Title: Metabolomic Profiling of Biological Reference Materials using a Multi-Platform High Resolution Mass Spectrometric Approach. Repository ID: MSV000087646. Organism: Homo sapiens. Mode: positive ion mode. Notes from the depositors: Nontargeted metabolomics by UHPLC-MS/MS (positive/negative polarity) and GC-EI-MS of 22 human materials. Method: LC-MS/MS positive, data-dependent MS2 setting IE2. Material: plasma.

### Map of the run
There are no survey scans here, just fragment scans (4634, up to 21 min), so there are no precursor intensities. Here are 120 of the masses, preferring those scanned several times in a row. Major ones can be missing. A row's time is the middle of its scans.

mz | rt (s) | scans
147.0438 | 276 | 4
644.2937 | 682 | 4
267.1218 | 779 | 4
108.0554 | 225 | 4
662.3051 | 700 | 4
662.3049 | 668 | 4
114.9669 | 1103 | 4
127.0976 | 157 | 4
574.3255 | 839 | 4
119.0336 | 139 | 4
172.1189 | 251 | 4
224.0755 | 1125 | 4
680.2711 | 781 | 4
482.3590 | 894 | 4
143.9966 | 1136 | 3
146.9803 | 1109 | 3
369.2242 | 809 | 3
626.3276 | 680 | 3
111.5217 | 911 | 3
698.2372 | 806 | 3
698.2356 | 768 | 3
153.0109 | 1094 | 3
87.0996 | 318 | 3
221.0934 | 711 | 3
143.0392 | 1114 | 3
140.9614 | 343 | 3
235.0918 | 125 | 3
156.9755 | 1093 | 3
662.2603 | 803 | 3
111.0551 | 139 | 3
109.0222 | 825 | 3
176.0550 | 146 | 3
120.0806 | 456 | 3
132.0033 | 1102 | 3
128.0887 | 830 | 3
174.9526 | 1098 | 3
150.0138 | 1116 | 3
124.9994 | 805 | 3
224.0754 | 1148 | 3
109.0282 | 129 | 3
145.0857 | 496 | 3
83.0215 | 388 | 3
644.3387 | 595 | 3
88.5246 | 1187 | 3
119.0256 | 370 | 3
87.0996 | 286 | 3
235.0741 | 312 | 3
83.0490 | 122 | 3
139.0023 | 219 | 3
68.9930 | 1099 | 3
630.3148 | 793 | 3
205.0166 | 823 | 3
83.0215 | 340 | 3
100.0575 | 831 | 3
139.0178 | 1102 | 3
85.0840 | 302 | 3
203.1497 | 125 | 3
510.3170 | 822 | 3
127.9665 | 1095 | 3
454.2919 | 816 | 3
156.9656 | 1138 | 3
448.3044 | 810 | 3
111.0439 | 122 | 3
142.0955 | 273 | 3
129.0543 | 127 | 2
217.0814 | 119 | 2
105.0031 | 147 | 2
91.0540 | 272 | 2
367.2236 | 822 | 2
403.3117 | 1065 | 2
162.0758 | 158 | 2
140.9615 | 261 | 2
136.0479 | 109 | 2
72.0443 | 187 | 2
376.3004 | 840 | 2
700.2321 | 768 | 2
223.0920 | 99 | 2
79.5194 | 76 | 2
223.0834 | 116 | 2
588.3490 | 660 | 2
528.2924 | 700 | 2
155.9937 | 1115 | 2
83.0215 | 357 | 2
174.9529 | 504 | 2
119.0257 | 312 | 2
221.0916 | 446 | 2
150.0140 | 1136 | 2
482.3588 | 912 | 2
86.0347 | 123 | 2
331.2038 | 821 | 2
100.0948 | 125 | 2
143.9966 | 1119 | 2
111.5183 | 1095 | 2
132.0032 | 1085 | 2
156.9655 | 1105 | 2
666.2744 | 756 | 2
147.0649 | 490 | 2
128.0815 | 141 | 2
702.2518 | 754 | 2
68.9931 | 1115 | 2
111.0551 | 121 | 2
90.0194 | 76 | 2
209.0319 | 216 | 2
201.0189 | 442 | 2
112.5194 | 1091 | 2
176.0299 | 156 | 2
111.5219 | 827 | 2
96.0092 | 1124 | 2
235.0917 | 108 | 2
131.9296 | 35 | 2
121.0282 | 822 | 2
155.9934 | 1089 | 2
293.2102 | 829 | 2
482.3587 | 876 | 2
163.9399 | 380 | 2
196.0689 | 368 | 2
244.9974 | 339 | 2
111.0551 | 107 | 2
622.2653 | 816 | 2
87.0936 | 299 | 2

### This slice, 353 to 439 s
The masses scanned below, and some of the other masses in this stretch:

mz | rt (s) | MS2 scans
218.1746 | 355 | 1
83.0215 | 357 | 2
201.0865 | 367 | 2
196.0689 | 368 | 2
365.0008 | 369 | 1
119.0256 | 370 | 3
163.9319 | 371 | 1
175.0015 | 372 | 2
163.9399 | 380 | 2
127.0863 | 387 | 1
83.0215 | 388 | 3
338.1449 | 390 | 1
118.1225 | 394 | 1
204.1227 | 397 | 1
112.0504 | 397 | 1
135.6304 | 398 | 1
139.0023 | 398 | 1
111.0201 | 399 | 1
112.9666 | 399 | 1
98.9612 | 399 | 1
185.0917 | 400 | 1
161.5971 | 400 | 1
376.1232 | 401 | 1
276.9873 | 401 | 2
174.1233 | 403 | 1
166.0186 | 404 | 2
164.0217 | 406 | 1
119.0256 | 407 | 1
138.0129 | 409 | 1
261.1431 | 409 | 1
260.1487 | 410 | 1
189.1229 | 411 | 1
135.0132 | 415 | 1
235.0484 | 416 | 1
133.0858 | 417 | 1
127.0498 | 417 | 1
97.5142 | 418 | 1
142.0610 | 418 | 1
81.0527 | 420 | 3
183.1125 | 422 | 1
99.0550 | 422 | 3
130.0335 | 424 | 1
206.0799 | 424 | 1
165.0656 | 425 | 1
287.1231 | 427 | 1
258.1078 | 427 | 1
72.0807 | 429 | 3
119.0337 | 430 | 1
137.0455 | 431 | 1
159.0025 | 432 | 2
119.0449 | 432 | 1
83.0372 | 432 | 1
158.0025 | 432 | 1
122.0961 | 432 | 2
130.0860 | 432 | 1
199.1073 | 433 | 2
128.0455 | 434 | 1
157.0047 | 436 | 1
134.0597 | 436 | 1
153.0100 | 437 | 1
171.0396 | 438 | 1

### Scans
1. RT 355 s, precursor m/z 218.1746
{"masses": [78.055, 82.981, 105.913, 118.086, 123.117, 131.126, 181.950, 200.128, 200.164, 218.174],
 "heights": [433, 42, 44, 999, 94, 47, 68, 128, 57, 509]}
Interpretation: C11H24NO3+; most likely C11H23NO3 as [M+H]+. No structure assigned. Confidence 0.97.
Candidates for C11H23NO3 [M+H]+, with the chance of each: 15% CC1(C)CC(O)CC(C)(C)N1CC(O)O (in silico) | 5% 1-(2-hydroxyethoxy)-2,2,6,6-tetramethylpiperidin-4-ol, CC1(C)CC(O)CC(C)(C)N1OCCO | 80% other
Fragment ions: 78.055 = C2H8NO2+ | 118.086 = C5H12NO2+ | 123.117 = C9H15+ | 200.164 = C11H22NO2+ loss of H2O | 218.174 = C11H24NO3+ (precursor)

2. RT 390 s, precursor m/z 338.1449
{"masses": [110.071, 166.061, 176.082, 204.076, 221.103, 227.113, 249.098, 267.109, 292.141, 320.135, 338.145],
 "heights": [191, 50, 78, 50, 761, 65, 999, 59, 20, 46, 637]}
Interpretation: Composition C14H20N5O5+; not identified further. Confidence 1.00. Likely class: Polypeptides.
Fragment ions: 110.071 = C5H8N3+ | 166.061 = C7H8N3O2+ | 176.082 = C9H10N3O+ | 204.076 = C10H10N3O2+ | 221.103 = C10H13N4O2+ | 227.113 = C9H15N4O3+ | 249.098 = C11H13N4O3+ loss of C3H7NO2 | 267.109 = C11H15N4O4+ loss of C3H5NO | 320.135 = C14H18N5O4+ loss of H2O | 338.145 = C14H20N5O5+ (precursor)

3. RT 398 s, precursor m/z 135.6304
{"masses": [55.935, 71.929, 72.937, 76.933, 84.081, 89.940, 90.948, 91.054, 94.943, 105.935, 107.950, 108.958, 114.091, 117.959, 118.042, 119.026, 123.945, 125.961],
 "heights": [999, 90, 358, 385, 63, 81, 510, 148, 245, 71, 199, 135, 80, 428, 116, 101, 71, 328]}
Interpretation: Reads as inorganic or metal-containing ion. Confidence 0.65.

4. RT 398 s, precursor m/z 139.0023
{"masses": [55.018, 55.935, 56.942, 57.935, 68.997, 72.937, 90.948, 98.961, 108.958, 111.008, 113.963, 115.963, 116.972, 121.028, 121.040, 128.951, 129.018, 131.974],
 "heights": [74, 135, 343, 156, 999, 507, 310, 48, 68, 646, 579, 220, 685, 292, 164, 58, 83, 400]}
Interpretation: Composition C6H3O4+; not identified further. Some main peaks are unassigned, so the spectrum may be mixed.

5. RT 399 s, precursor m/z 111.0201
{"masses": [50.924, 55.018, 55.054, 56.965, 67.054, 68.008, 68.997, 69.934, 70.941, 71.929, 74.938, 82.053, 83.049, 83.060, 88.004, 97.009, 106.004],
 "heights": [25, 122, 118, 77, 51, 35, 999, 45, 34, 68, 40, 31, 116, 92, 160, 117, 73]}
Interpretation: Fragments with one fitting formula: 55.018 C3H3O+.

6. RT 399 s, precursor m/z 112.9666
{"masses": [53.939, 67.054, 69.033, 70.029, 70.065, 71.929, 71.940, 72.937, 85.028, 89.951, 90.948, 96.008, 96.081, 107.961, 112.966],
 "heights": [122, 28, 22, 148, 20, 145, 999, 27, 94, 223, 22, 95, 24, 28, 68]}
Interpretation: No annotation.

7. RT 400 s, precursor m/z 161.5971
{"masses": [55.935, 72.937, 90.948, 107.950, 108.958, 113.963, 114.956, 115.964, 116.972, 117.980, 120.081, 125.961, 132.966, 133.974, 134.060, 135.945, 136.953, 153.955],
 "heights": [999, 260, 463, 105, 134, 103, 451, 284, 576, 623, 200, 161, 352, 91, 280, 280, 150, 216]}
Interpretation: Reads as inorganic or metal-containing ion. Confidence 0.65.

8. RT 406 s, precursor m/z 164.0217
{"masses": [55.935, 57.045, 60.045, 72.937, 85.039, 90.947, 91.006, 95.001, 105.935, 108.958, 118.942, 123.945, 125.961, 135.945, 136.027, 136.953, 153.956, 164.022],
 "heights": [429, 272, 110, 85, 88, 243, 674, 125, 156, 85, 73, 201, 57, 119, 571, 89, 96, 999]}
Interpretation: Composition C4H7ClN3O2+; not identified further. Another ion of the same compound would help confirm this. Confidence 0.91.
Fragment ions: 57.045 = C2H5N2+ | 60.045 = C2H6NO+ | 85.039 = C3H5N2O+ loss of CH2ClNO | 91.006 = C2H4ClN2+ loss of C2H3NO2 | 136.027 = C3H7ClN3O+ loss of CO | 164.022 = C4H7ClN3O2+ (precursor)

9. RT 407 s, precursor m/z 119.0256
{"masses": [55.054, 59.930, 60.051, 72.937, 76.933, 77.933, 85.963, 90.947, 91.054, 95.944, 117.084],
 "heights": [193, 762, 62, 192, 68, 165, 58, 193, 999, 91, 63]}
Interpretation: Reads as inorganic or metal-containing ion. Confidence 0.80.

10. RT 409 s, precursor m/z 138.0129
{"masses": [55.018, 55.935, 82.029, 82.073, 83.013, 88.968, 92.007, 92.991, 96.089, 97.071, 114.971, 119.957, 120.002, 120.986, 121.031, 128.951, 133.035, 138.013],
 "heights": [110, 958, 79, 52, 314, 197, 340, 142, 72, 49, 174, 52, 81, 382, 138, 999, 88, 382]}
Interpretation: Precursor loses NH3 to 120.986, CH3NO to 92.991, CH2O2 to 92.007.

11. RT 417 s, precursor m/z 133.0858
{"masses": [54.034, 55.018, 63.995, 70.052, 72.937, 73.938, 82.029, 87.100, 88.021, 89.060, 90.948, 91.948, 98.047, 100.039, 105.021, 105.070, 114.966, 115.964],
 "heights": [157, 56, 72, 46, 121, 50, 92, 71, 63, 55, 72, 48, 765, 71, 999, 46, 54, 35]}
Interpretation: C6H13O3+; most likely C6H12O3 as [M+H]+. No structure assigned.

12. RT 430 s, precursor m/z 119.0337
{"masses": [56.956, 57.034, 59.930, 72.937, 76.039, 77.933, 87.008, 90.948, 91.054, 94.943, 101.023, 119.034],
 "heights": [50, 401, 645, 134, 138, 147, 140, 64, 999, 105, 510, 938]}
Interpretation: Composition C4H7O4+; not identified further.

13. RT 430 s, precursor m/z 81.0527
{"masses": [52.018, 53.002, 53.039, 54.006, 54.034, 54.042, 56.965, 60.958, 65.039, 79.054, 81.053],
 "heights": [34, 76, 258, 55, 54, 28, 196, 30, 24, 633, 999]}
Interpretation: Unassigned.

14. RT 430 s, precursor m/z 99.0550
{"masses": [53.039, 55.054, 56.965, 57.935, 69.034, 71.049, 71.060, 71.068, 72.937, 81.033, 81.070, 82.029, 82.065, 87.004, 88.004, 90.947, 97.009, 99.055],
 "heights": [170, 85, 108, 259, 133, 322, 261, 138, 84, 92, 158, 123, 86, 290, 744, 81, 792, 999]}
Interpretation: C4H7N2O+; most likely C4H6N2O as [M+H]+. No structure assigned.

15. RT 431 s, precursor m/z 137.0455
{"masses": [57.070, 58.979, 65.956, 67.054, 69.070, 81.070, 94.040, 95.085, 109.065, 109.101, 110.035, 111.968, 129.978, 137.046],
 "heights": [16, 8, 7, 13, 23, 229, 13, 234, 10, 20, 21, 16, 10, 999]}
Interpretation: C5H5N4O+; most likely C5H4N4O as [M+H]+. No structure assigned.

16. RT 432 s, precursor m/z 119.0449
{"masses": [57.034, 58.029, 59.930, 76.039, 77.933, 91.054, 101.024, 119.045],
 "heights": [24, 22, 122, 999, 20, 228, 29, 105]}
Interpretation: [M+H]+ of C3H6N2O3, probably Hydantoic acid, NC(=O)NCC(=O)O. Confidence 0.79. Likely class: Carboxylic acids and derivatives.
Candidates for C3H6N2O3 [M+H]+, with the chance of each: 79% Hydantoic acid, NC(=O)NCC(=O)O | 21% other
Fragment ions: 76.039 = C2H6NO2+ loss of HNCO | 119.045 = C3H7N2O3+ (precursor)

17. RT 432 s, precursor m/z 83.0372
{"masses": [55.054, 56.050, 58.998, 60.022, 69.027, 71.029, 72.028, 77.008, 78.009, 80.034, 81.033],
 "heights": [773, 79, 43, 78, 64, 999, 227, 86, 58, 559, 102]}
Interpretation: Unassigned.

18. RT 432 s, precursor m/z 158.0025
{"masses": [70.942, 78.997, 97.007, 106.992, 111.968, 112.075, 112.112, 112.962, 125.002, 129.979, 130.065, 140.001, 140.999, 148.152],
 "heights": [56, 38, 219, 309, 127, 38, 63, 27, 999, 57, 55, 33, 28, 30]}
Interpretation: Unknown.

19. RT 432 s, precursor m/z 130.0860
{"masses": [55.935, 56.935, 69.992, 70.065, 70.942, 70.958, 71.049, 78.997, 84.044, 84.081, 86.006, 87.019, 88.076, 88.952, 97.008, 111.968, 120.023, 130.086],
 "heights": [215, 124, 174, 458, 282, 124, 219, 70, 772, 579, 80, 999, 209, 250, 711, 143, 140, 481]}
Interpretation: C6H12NO2+; most likely C6H11NO2 as [M+H]+. No structure assigned.

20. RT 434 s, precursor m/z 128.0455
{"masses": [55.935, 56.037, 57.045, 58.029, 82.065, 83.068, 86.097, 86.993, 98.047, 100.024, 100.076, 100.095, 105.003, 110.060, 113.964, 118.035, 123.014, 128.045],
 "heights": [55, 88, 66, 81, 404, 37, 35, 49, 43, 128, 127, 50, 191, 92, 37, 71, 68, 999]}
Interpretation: Tentative composition C4H6N3O2+. Another ion of the same compound would help confirm this.

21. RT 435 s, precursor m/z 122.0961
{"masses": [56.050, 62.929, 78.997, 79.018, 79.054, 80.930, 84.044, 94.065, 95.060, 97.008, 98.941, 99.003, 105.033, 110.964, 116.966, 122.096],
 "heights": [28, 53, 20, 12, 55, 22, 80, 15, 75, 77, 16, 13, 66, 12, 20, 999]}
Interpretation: Tentative composition C8H12N+.

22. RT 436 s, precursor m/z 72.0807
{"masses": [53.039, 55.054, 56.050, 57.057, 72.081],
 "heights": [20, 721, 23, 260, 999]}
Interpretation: C4H10N+; most likely C4H9N as [M+H]+. No structure assigned. Confidence 0.92.
Candidates, with the chance of each: 38% Pyrrolidine, C1CCNC1 as [M+H]+ | 5% 1-amino-2-methylpropan-2-ol, CC(C)(O)CN as [M+H-H2O]+ | 57% other
Fragment ions: 55.054 = C4H7+ loss of NH3 | 72.081 = C4H10N+ (precursor)

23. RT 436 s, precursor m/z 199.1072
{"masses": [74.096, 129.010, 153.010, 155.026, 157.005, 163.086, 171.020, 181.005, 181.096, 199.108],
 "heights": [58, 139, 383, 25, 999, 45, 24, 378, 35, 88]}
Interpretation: Composition C9H15N2O3+; not identified further. This scan alone may not settle the call. Some main peaks are unassigned, so the spectrum may be mixed.

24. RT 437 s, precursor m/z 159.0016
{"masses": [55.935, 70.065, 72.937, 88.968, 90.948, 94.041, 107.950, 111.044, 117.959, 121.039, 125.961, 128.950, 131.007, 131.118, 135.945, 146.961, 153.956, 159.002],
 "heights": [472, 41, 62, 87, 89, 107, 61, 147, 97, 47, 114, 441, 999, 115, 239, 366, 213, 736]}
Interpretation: Tentative composition C7H6ClO2+. What was isolated is the M+2 isotope of that ion.

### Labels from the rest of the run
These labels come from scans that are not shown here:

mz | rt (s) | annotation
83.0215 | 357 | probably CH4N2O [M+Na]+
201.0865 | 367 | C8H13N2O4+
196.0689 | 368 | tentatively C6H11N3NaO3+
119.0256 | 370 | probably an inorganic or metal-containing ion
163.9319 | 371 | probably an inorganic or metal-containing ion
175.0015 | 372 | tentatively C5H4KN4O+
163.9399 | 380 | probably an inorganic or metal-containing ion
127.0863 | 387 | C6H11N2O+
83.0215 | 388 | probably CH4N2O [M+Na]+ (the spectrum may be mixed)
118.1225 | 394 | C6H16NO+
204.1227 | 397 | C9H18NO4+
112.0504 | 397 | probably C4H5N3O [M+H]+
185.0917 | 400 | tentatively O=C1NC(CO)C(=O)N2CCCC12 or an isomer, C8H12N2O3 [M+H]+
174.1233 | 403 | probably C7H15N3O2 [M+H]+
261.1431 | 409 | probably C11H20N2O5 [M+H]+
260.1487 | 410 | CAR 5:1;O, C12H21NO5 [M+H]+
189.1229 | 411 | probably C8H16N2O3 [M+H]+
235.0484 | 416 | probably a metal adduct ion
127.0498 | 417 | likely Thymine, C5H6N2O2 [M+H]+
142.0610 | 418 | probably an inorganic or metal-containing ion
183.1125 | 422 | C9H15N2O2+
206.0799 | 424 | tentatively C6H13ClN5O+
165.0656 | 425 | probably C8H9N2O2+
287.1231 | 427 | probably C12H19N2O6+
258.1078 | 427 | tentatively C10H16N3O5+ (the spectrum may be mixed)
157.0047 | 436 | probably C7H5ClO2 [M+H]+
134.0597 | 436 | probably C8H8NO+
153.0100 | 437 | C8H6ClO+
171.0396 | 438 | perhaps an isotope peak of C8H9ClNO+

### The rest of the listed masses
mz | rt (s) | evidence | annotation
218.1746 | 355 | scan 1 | probably C11H23NO3 [M+H]+
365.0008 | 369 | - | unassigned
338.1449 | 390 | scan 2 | C14H20N5O5+
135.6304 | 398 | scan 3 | probably an inorganic or metal-containing ion
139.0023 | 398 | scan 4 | probably C6H3O4+ (the spectrum may be mixed)
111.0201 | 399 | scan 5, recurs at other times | unassigned (perhaps background, or a peak's tail)
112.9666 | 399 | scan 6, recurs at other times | unassigned (perhaps background, or a peak's tail)
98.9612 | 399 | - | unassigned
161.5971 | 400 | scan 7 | probably an inorganic or metal-containing ion
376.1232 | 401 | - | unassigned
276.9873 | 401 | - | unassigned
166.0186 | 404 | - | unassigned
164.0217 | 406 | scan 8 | probably C4H7ClN3O2+
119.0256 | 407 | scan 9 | probably an inorganic or metal-containing ion
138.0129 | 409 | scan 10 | unassigned
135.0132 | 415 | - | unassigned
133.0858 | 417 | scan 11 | probably C6H12O3 [M+H]+
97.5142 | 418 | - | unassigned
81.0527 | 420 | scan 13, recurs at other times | unassigned (perhaps background, or a peak's tail)
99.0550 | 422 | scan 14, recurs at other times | probably C4H6N2O [M+H]+ (perhaps background, or a peak's tail)
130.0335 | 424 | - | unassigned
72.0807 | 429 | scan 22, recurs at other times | probably C4H9N [M+H]+ (perhaps background, or a peak's tail)
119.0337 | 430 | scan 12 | probably C4H7O4+
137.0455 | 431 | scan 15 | probably C5H4N4O [M+H]+
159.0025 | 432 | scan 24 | perhaps an isotope peak of C7H6ClO2+
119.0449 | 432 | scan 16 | likely Hydantoic acid, C3H6N2O3 [M+H]+
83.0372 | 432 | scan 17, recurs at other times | unassigned (perhaps background, or a peak's tail)
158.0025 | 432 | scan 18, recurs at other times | unassigned (perhaps background, or a peak's tail)
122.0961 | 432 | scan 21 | tentatively C8H12N+
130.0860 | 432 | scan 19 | probably C6H11NO2 [M+H]+
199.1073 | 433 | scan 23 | probably C9H15N2O3+ (the spectrum may be mixed)
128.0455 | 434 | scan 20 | tentatively C4H6N3O2+